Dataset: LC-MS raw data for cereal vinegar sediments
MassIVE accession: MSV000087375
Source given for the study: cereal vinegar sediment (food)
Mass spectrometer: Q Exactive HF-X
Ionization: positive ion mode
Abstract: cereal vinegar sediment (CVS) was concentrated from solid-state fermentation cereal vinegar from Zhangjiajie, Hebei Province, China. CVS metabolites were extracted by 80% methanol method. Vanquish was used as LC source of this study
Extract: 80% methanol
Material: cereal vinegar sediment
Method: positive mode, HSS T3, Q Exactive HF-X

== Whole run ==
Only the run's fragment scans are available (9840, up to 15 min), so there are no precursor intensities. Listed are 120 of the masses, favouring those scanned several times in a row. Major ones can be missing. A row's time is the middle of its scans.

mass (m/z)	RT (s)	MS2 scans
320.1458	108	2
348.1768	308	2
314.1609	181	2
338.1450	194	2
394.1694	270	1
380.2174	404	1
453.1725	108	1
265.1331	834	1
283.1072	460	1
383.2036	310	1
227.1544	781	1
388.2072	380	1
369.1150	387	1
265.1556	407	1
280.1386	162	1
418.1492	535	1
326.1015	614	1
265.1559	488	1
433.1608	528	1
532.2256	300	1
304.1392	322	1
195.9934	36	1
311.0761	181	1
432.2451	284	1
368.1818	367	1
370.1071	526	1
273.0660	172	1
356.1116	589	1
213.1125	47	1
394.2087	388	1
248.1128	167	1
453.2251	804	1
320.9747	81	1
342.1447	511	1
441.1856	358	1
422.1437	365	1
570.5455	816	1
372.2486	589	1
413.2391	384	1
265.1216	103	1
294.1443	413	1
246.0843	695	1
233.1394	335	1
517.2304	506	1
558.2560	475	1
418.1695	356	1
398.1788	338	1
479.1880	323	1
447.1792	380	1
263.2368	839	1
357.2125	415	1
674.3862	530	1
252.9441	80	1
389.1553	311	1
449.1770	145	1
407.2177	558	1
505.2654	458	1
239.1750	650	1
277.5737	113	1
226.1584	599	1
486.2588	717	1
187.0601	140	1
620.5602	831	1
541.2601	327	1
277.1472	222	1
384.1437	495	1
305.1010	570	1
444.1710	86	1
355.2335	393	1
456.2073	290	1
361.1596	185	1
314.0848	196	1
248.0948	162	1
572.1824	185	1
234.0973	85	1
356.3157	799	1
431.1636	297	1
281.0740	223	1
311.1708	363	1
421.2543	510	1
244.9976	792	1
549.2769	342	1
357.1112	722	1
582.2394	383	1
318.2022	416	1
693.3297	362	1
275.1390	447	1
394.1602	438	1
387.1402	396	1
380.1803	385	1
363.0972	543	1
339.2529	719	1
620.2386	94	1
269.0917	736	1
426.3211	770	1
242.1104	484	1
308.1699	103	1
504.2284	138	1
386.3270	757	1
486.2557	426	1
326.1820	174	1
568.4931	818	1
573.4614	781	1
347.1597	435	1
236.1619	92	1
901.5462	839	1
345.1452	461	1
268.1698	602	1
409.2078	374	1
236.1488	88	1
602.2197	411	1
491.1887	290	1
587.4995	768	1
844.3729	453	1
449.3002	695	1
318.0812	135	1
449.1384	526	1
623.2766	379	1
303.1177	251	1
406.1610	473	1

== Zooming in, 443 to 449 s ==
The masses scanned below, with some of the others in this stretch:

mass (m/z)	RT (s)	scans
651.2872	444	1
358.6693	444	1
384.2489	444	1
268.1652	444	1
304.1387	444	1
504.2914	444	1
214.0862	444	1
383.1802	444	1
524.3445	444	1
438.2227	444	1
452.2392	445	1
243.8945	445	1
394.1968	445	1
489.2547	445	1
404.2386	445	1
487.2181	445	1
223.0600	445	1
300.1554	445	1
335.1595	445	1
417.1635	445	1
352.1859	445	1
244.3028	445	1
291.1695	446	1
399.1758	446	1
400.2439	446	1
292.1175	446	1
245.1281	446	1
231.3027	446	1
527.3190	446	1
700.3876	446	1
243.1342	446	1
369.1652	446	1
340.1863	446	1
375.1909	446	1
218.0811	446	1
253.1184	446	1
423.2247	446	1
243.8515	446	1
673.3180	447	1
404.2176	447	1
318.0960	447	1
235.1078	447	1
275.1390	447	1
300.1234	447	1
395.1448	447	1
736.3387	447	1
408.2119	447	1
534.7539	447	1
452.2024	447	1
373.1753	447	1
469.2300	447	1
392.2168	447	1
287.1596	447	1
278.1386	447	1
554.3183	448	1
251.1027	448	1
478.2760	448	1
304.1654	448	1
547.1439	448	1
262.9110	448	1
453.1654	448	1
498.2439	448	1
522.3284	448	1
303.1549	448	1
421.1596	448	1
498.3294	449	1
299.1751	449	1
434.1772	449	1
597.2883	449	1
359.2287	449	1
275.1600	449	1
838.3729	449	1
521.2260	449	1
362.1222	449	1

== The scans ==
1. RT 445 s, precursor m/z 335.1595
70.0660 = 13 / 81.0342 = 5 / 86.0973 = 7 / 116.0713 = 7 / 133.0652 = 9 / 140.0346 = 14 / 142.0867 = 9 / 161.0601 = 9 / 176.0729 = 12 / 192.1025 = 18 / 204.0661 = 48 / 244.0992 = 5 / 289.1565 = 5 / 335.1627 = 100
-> Tentative composition C17H23N2O5+. Likely class: Carboxylic acids and derivatives.
Peaks: 335.1627: C17H23N2O5+ (precursor); 289.1565: C16H21N2O3+ (loss of CH2O2); 204.0661: C11H10NO3+; 192.1025: C11H14NO2+; 161.0601: C10H9O2+; 142.0867: C7H12NO2+; 140.0346: C6H6NO3+; 133.0652: C9H9O+; 116.0713: C5H10NO2+; 86.0973: C5H12N+; 81.0342: C5H5O+; 70.0660: C4H8N+

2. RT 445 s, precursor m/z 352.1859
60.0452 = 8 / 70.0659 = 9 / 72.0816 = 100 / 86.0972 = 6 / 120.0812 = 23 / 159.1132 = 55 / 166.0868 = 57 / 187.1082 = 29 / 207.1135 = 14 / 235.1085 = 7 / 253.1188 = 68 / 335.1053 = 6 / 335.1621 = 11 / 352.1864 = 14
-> Likely Val-Ser-Phe, CC(C)C(N)C(=O)NC(CO)C(=O)NC(Cc1ccccc1)C(=O)O or a close isomer (C17H25N3O5, [M+H]+). Likely class: Polypeptides.
Peaks: 352.1864: C17H26N3O5+ (precursor); 335.1621: C17H23N2O5+ (loss of NH3); 253.1188: C12H17N2O4+ (loss of C5H9NO); 235.1085: C12H15N2O3+; 207.1135: C11H15N2O2+; 187.1082: C8H15N2O3+; 166.0868: C9H12NO2+; 159.1132: C7H15N2O2+; 120.0812: C8H10N+; 86.0972: C5H12N+; 72.0816: C4H10N+; 70.0659: C4H8N+; 60.0452: C2H6NO+

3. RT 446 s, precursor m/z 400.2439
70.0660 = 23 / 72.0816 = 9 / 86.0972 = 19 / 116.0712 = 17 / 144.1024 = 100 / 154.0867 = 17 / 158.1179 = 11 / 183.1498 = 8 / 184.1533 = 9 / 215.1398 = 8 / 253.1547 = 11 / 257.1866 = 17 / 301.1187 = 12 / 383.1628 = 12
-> C19H34N3O6+; most likely C19H33N3O6 as [M+H]+. No structure assigned.
Peaks: 257.1866: C13H25N2O3+; 215.1398: C10H19N2O3+; 183.1498: C10H19N2O+; 158.1179: C8H16NO2+; 154.0867: C8H12NO2+; 144.1024: C7H14NO2+; 116.0712: C5H10NO2+; 86.0972: C5H12N+; 72.0816: C4H10N+; 70.0660: C4H8N+

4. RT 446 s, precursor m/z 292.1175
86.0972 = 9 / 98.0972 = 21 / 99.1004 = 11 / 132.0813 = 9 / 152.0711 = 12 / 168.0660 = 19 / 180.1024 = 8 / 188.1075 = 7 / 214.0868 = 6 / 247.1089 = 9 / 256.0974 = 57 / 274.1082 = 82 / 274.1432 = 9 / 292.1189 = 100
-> Ion formula C15H18NO5+; adduct and structure open.
Peaks: 292.1189: C15H18NO5+ (precursor); 274.1082: C15H16NO4+ (loss of H2O); 256.0974: C15H14NO3+ (loss of 2 H2O); 214.0868: C13H12NO2+ (loss of C2H6O3); 188.1075: C12H14NO+; 180.1024: C10H14NO2+; 168.0660: C8H10NO3+; 152.0711: C8H10NO2+; 132.0813: C9H10N+; 98.0972: C6H12N+; 86.0972: C5H12N+

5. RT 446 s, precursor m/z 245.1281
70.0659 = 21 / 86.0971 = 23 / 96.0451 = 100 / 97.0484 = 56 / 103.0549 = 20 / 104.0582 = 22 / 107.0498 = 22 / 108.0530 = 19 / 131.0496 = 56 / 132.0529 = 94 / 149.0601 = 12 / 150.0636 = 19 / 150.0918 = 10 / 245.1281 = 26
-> Ion formula C14H17N2O2+; adduct and structure open.
Ranked candidates for C14H16N2O2 [M+H]+: cyclo(L-Phe-D-Pro), O=C1NC(Cc2ccccc2)C(=O)N2CCCC12 0.13; N-(2-oxopiperidin-3-yl)-3-phenylprop-2-enamide, O=C(C=Cc1ccccc1)NC1CCCNC1=O 0.03; none of these 0.84
Peaks: 245.1281: C14H17N2O2+ (precursor); 150.0918: C9H12NO+ (loss of C5H5NO); 149.0601: C9H9O2+ (loss of C5H8N2); 131.0496: C9H7O+; 107.0498: C7H7O+; 103.0549: C8H7+; 96.0451: C5H6NO+; 86.0971: C5H12N+; 70.0659: C4H8N+

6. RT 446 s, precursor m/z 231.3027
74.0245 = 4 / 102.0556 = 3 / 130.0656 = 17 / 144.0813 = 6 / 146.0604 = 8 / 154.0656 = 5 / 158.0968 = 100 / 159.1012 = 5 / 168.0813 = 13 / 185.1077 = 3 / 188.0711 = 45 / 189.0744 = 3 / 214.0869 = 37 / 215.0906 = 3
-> Not annotated.

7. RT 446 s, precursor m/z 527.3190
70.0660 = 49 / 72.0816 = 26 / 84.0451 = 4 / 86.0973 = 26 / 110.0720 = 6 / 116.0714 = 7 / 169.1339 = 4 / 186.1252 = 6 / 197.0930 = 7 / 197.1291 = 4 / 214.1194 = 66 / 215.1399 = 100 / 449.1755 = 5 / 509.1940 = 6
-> Low-mass fragments fit 116.0714 C5H10NO2+, 110.0720 C5H8N3+, 86.0973 C5H12N+, 72.0816 C4H10N+, 70.0660 C4H8N+.

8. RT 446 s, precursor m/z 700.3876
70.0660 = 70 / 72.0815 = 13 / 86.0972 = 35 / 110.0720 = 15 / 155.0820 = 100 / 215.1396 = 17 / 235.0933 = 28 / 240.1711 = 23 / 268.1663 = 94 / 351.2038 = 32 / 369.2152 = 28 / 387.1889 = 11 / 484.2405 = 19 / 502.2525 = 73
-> Low-mass fragments fit 155.0820 C7H11N2O2+, 110.0720 C5H8N3+, 86.0972 C5H12N+, 72.0815 C4H10N+, 70.0660 C4H8N+.

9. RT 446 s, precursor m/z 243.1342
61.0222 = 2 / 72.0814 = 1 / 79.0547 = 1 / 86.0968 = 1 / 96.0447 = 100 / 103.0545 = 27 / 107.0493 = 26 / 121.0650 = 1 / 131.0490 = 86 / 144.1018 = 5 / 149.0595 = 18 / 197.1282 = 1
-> Ion formula C11H19N2O4+; adduct and structure open. Another ion of the same compound would help confirm this.
Peaks: 149.0595: C9H9O2+; 144.1018: C7H14NO2+ (loss of C4H5NO2); 131.0490: C9H7O+; 107.0493: C7H7O+; 103.0545: C8H7+; 96.0447: C5H6NO+

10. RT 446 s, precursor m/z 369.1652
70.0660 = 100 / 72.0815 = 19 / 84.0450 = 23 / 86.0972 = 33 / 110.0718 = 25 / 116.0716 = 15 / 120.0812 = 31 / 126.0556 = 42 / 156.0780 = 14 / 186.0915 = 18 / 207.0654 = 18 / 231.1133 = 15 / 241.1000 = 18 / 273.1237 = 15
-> Tentative composition C17H25N2O7+. Another ion of the same compound would help confirm this.
Peaks: 273.1237: C15H17N2O3+; 231.1133: C13H15N2O2+; 207.0654: C11H11O4+; 186.0915: C12H12NO+; 126.0556: C6H8NO2+; 120.0812: C8H10N+; 116.0716: C5H10NO2+; 86.0972: C5H12N+; 84.0450: C4H6NO+; 72.0815: C4H10N+; 70.0660: C4H8N+

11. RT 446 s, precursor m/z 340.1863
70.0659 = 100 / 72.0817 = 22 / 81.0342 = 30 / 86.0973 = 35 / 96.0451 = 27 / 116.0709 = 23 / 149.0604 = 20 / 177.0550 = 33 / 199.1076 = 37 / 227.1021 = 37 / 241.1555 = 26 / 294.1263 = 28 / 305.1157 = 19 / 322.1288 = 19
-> Low-mass fragments fit 116.0709 C5H10NO2+, 96.0451 C5H6NO+, 86.0973 C5H12N+, 81.0342 C5H5O+, 70.0659 C4H8N+.

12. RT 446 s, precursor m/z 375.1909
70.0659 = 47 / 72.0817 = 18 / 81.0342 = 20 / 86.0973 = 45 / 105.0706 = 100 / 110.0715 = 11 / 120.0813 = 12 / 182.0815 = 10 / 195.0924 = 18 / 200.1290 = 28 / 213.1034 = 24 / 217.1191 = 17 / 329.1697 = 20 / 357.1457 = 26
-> Low-mass fragments fit 120.0813 C8H10N+, 110.0715 C5H8N3+, 105.0706 C8H9+, 86.0973 C5H12N+, 81.0342 C5H5O+, 70.0659 C4H8N+. Tentative formulas, best first: C20H27N2O5+ 0.36.

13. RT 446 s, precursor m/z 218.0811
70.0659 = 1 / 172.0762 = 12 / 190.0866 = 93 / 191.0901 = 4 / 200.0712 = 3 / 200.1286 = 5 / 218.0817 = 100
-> Ion formula C12H12NO3+; adduct and structure open. Likely class: Quinolines and derivatives.
Peaks: 218.0817: C12H12NO3+ (precursor); 190.0866: C11H12NO2+ (loss of CO); 172.0762: C11H10NO+ (loss of CH2O2)

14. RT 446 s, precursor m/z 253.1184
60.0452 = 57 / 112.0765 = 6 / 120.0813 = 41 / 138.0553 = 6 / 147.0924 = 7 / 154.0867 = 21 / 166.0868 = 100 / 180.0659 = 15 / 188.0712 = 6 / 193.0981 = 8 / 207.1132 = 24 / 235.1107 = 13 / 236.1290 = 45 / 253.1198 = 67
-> Ion formula C12H17N2O4+; adduct and structure open.
Peaks: 253.1198: C12H17N2O4+ (precursor); 207.1132: C11H15N2O2+ (loss of CH2O2); 193.0981: C10H13N2O2+ (loss of C2H4O2); 188.0712: C11H10NO2+; 180.0659: C9H10NO3+ (loss of C3H7NO); 166.0868: C9H12NO2+ (loss of C3H5NO2); 154.0867: C8H12NO2+ (loss of C4H5NO2); 147.0924: C9H11N2+; 138.0553: C7H8NO2+; 120.0813: C8H10N+; 112.0765: C6H10NO+; 60.0452: C2H6NO+

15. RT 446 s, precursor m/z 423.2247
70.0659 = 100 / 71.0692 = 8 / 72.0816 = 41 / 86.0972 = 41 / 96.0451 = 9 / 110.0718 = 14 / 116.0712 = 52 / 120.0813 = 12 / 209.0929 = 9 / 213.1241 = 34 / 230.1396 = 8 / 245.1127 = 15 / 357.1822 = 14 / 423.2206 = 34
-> Low-mass fragments fit 120.0813 C8H10N+, 116.0712 C5H10NO2+, 110.0718 C5H8N3+, 96.0451 C5H6NO+, 86.0972 C5H12N+, 72.0816 C4H10N+, 70.0659 C4H8N+.

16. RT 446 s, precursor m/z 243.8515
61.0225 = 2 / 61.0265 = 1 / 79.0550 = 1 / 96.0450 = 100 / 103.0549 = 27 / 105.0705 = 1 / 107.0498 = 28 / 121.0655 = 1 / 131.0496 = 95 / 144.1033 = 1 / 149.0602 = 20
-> Unassigned.

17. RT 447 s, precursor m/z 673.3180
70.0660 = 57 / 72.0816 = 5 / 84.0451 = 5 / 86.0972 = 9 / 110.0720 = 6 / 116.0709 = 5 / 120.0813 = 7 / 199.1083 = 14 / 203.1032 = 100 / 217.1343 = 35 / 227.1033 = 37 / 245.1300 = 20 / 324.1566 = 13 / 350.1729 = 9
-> Tentative composition C32H45N6O10+.
Peaks: 350.1729: C17H24N3O5+; 324.1566: C15H22N3O5+; 245.1300: C14H17N2O2+; 227.1033: C10H15N2O4+; 217.1343: C13H17N2O+; 203.1032: C8H15N2O4+; 199.1083: C9H15N2O3+; 120.0813: C8H10N+; 116.0709: C5H10NO2+; 110.0720: C5H8N3+; 86.0972: C5H12N+; 84.0451: C4H6NO+; 72.0816: C4H10N+; 70.0660: C4H8N+

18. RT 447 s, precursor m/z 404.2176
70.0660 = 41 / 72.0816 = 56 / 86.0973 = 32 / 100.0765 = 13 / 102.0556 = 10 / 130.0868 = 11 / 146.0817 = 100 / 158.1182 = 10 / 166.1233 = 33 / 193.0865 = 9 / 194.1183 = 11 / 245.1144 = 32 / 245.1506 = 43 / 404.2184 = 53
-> Tentative composition C21H30N3O5+.
Peaks: 404.2184: C21H30N3O5+ (precursor); 245.1506: C11H21N2O4+; 245.1144: C10H17N2O5+; 194.1183: C11H16NO2+; 193.0865: C11H13O3+; 166.1233: C10H16NO+; 158.1182: C8H16NO2+; 146.0817: C6H12NO3+; 130.0868: C6H12NO2+; 102.0556: C4H8NO2+; 100.0765: C5H10NO+; 86.0973: C5H12N+; 72.0816: C4H10N+; 70.0660: C4H8N+

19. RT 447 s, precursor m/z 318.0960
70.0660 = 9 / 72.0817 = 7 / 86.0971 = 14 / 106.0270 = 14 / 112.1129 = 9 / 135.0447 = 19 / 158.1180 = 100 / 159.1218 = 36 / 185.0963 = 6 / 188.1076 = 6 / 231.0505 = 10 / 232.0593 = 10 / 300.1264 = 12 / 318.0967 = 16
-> Low-mass fragments fit 158.1180 C8H16NO2+, 112.1129 C7H14N+, 86.0971 C5H12N+, 70.0660 C4H8N+.

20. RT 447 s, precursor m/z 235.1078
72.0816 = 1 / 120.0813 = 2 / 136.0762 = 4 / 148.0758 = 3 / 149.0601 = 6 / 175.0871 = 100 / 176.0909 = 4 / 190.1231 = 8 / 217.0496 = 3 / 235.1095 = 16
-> C12H15N2O3+; most likely C12H14N2O3 as [M+H]+. No structure assigned.
Peaks: 235.1095: C12H15N2O3+ (precursor); 175.0871: C10H11N2O+ (loss of C2H4O2); 149.0601: C9H9O2+ (loss of C3H6N2O)

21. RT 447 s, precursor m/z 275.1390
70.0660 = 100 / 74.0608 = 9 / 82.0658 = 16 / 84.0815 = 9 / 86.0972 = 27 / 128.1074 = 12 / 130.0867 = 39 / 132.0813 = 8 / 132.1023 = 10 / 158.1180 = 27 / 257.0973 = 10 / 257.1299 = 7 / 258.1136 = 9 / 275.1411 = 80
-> Ion formula C15H19N2O3+; adduct and structure open.
Peaks: 275.1411: C15H19N2O3+ (precursor); 258.1136: C15H16NO3+ (loss of NH3); 257.1299: C15H17N2O2+ (loss of H2O); 132.1023: C6H14NO2+; 132.0813: C9H10N+; 130.0867: C6H12NO2+; 128.1074: C7H14NO+; 86.0972: C5H12N+; 84.0815: C5H10N+; 82.0658: C5H8N+; 74.0608: C3H8NO+; 70.0660: C4H8N+

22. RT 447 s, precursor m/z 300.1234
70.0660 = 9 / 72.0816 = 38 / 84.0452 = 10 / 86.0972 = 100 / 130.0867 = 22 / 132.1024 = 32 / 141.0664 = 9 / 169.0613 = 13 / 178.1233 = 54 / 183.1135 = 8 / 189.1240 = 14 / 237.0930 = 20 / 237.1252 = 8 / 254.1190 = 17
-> Precursor loses CH2O2 to 254.1190. Tentative formulas, best first: C17H18NO4+ 0.84. Top candidate: [M+H]+ of C17H17NO4. Assuming C17H18NO4+: fragment formulas: 254.1190 C16H16NO2+, 237.0930 C16H13O2+, 130.0867 C6H12NO2+, 86.0972 C5H12N+, 84.0452 C4H6NO+, 72.0816 C4H10N+, 70.0660 C4H8N+.

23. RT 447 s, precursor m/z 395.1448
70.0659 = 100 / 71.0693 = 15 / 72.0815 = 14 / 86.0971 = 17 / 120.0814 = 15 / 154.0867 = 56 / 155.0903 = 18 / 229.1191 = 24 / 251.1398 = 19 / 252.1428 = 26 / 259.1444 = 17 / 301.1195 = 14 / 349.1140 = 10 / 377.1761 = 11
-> Tentative formulas, best first: C18H23N2O8+ 0.51. Top candidate: [M+H]+ of C18H22N2O8. Assuming C18H23N2O8+: assigned product ions: 301.1195 C16H17N2O4+, 259.1444 C15H19N2O2+, 251.1398 C13H19N2O3+, 229.1191 C10H17N2O4+, 154.0867 C8H12NO2+, 120.0814 C8H10N+, 86.0971 C5H12N+, 72.0815 C4H10N+, 70.0659 C4H8N+.

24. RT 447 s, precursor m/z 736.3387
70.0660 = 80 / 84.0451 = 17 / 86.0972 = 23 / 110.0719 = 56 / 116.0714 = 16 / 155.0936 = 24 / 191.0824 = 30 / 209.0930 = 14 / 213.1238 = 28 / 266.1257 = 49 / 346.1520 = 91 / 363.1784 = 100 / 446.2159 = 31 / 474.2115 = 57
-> Low-mass fragments fit 155.0936 C6H11N4O+, 116.0714 C5H10NO2+, 110.0719 C5H8N3+, 86.0972 C5H12N+, 84.0451 C4H6NO+, 70.0660 C4H8N+.

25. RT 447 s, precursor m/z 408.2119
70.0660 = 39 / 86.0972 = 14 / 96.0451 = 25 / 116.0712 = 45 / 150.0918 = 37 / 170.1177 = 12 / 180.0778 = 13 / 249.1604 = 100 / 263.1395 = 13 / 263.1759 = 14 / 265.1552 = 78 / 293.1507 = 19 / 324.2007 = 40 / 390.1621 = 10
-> Low-mass fragments fit 150.0918 C9H12NO+, 116.0712 C5H10NO2+, 96.0451 C5H6NO+, 86.0972 C5H12N+, 70.0660 C4H8N+. Tentative formulas, best first: C20H30N3O6+ 0.41.

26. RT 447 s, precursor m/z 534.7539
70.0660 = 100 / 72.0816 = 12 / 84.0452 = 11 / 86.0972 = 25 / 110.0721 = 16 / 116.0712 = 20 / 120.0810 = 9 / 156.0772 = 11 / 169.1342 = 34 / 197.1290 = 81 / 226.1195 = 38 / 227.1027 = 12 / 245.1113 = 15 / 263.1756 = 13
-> Low-mass fragments fit 169.1342 C9H17N2O+, 156.0772 C6H10N3O2+, 120.0810 C8H10N+, 116.0712 C5H10NO2+, 110.0721 C5H8N3+, 86.0972 C5H12N+, 84.0452 C4H6NO+, 72.0816 C4H10N+, 70.0660 C4H8N+.

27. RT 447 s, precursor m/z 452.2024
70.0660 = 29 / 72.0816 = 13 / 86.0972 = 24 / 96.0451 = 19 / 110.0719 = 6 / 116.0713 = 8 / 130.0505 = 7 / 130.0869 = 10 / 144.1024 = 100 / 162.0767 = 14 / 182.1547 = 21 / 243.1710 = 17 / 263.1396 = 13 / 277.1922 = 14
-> Ion formula C21H30N3O8+; adduct and structure open. Another ion of the same compound would help confirm this.
Peaks: 277.1922: C16H25N2O2+; 263.1396: C14H19N2O3+; 243.1710: C12H23N2O3+; 182.1547: C11H20NO+; 162.0767: C6H12NO4+; 144.1024: C7H14NO2+; 130.0869: C6H12NO2+; 130.0505: C5H8NO3+; 116.0713: C5H10NO2+; 110.0719: C5H8N3+; 96.0451: C5H6NO+; 86.0972: C5H12N+; 72.0816: C4H10N+; 70.0660: C4H8N+

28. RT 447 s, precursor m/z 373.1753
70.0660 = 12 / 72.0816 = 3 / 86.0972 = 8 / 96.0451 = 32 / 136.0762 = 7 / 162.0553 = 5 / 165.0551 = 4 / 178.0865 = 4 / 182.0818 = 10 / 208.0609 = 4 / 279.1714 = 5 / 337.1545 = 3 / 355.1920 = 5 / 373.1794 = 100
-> Tentative formulas, best first: C20H25N2O5+ 0.55. Top candidate: [M+H]+ of C20H24N2O5. Assuming C20H25N2O5+: fragment formulas: 208.0609 C10H10NO4+, 182.0818 C9H12NO3+, 178.0865 C10H12NO2+, 165.0551 C9H9O3+, 162.0553 C9H8NO2+, 136.0762 C8H10NO+, 96.0451 C5H6NO+, 86.0972 C5H12N+, 72.0816 C4H10N+, 70.0660 C4H8N+.

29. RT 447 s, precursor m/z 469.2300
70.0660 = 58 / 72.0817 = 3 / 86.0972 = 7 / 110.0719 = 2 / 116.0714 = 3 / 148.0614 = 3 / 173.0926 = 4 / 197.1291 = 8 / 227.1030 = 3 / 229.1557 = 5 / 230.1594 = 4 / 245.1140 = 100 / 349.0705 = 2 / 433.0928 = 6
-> C21H33N4O8+; most likely C21H32N4O8 as [M+H]+. No structure assigned. Likely class: Polypeptides.
Ranked candidates for C21H32N4O8 [M+H]+: CCC(C)C(NC(=O)C1CCC(=O)N1)C(=O)N1CCCC1C(=O)NC(CCC(=O)O)C(=O)O (in silico) 0.14; none of these 0.86
Peaks: 245.1140: C10H17N2O5+; 229.1557: C11H21N2O3+; 197.1291: C10H17N2O2+; 173.0926: C7H13N2O3+; 86.0972: C5H12N+; 70.0660: C4H8N+

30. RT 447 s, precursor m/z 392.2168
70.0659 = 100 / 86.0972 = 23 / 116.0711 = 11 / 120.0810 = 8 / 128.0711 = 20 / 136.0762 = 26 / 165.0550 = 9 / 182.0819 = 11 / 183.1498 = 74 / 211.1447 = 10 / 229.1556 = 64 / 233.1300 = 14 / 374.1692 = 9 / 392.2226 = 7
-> Tentative composition C20H30N3O5+.
Peaks: 392.2226: C20H30N3O5+ (precursor); 233.1300: C13H17N2O2+; 229.1556: C11H21N2O3+; 211.1447: C11H19N2O2+; 183.1498: C10H19N2O+; 182.0819: C9H12NO3+; 165.0550: C9H9O3+; 136.0762: C8H10NO+; 128.0711: C6H10NO2+; 120.0810: C8H10N+; 116.0711: C5H10NO2+; 86.0972: C5H12N+; 70.0659: C4H8N+

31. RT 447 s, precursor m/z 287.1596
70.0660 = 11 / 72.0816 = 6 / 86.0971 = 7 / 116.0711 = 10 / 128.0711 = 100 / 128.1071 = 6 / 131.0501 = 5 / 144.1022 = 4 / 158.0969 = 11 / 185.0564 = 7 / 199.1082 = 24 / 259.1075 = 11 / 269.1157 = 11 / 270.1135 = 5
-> C13H23N2O5+; most likely C13H22N2O5 as [M+H]+. No structure assigned.
Peaks: 199.1082: C9H15N2O3+ (loss of C4H8O2); 185.0564: C7H9N2O4+; 158.0969: C11H12N+; 144.1022: C7H14NO2+; 131.0501: C9H7O+; 128.1071: C7H14NO+; 128.0711: C6H10NO2+; 116.0711: C5H10NO2+; 86.0971: C5H12N+; 72.0816: C4H10N+; 70.0660: C4H8N+

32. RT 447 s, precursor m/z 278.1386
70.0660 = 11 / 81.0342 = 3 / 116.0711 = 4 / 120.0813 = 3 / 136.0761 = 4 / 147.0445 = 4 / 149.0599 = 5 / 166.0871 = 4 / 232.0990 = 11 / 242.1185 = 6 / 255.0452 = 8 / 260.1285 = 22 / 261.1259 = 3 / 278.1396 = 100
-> C15H20NO4+; most likely C15H19NO4 as [M+H]+. No structure assigned.
Ranked candidates for C15H19NO4 [M+H]+: CCCC=CC(=O)NC(Cc1ccc(O)cc1)C(=O)O (in silico) 0.11; CC(C)CC(=O)C(=O)NC(Cc1ccccc1)C(=O)O (in silico) 0.04; none of these 0.85
Peaks: 278.1396: C15H20NO4+ (precursor); 260.1285: C15H18NO3+ (loss of H2O); 242.1185: C15H16NO2+ (loss of 2 H2O); 166.0871: C9H12NO2+; 149.0599: C9H9O2+; 147.0445: C9H7O2+; 136.0761: C8H10NO+; 120.0813: C8H10N+; 116.0711: C5H10NO2+; 81.0342: C5H5O+; 70.0660: C4H8N+

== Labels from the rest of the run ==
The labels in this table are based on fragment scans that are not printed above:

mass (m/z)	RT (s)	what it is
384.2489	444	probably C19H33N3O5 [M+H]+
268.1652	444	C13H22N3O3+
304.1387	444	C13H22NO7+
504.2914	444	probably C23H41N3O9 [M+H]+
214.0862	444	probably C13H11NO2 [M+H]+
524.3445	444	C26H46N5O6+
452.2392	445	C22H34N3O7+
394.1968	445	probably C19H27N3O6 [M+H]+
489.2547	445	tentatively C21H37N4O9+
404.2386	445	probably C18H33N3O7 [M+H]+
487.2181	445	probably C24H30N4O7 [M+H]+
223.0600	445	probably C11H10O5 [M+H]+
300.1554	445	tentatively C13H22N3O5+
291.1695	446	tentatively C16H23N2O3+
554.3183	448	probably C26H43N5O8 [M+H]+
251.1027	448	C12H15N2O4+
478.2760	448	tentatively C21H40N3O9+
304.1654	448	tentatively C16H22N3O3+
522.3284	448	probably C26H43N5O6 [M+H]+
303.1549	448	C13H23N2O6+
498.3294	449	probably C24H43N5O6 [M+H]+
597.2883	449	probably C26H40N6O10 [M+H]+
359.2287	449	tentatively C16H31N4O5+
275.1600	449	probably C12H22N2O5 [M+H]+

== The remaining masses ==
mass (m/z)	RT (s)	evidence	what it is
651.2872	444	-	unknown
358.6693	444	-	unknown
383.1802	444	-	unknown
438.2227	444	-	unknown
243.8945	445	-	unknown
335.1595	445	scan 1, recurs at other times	tentatively C17H23N2O5+ (perhaps background, or a peak's tail)
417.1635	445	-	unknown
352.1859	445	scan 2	likely Val-Ser-Phe or an isomer, C17H25N3O5 [M+H]+
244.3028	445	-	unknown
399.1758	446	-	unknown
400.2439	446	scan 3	probably C19H33N3O6 [M+H]+
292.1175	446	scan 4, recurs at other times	C15H18NO5+ (perhaps background, or a peak's tail)
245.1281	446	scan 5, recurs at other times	C14H17N2O2+ (perhaps background, or a peak's tail)
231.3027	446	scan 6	unknown
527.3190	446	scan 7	unknown
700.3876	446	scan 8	unknown
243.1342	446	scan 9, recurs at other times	probably C11H19N2O4+ (perhaps background, or a peak's tail)
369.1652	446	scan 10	tentatively C17H25N2O7+
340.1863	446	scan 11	unknown
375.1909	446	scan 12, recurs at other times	unknown (perhaps background, or a peak's tail)
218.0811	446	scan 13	C12H12NO3+
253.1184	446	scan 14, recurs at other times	C12H17N2O4+ (perhaps background, or a peak's tail)
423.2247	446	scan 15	unknown
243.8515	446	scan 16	unknown
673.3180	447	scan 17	tentatively C32H45N6O10+
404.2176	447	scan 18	tentatively C21H30N3O5+
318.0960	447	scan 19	unknown
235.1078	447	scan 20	probably C12H14N2O3 [M+H]+
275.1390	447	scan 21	C15H19N2O3+
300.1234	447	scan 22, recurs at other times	unknown (perhaps background, or a peak's tail)
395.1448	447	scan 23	unknown
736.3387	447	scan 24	unknown
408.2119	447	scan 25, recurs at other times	unknown (perhaps background, or a peak's tail)
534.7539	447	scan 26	unknown
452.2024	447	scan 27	probably C21H30N3O8+
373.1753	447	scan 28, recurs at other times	unknown (perhaps background, or a peak's tail)
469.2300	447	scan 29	probably C21H32N4O8 [M+H]+
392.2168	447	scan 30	tentatively C20H30N3O5+
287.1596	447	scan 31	probably C13H22N2O5 [M+H]+
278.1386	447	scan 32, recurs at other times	probably C15H19NO4 [M+H]+ (perhaps background, or a peak's tail)
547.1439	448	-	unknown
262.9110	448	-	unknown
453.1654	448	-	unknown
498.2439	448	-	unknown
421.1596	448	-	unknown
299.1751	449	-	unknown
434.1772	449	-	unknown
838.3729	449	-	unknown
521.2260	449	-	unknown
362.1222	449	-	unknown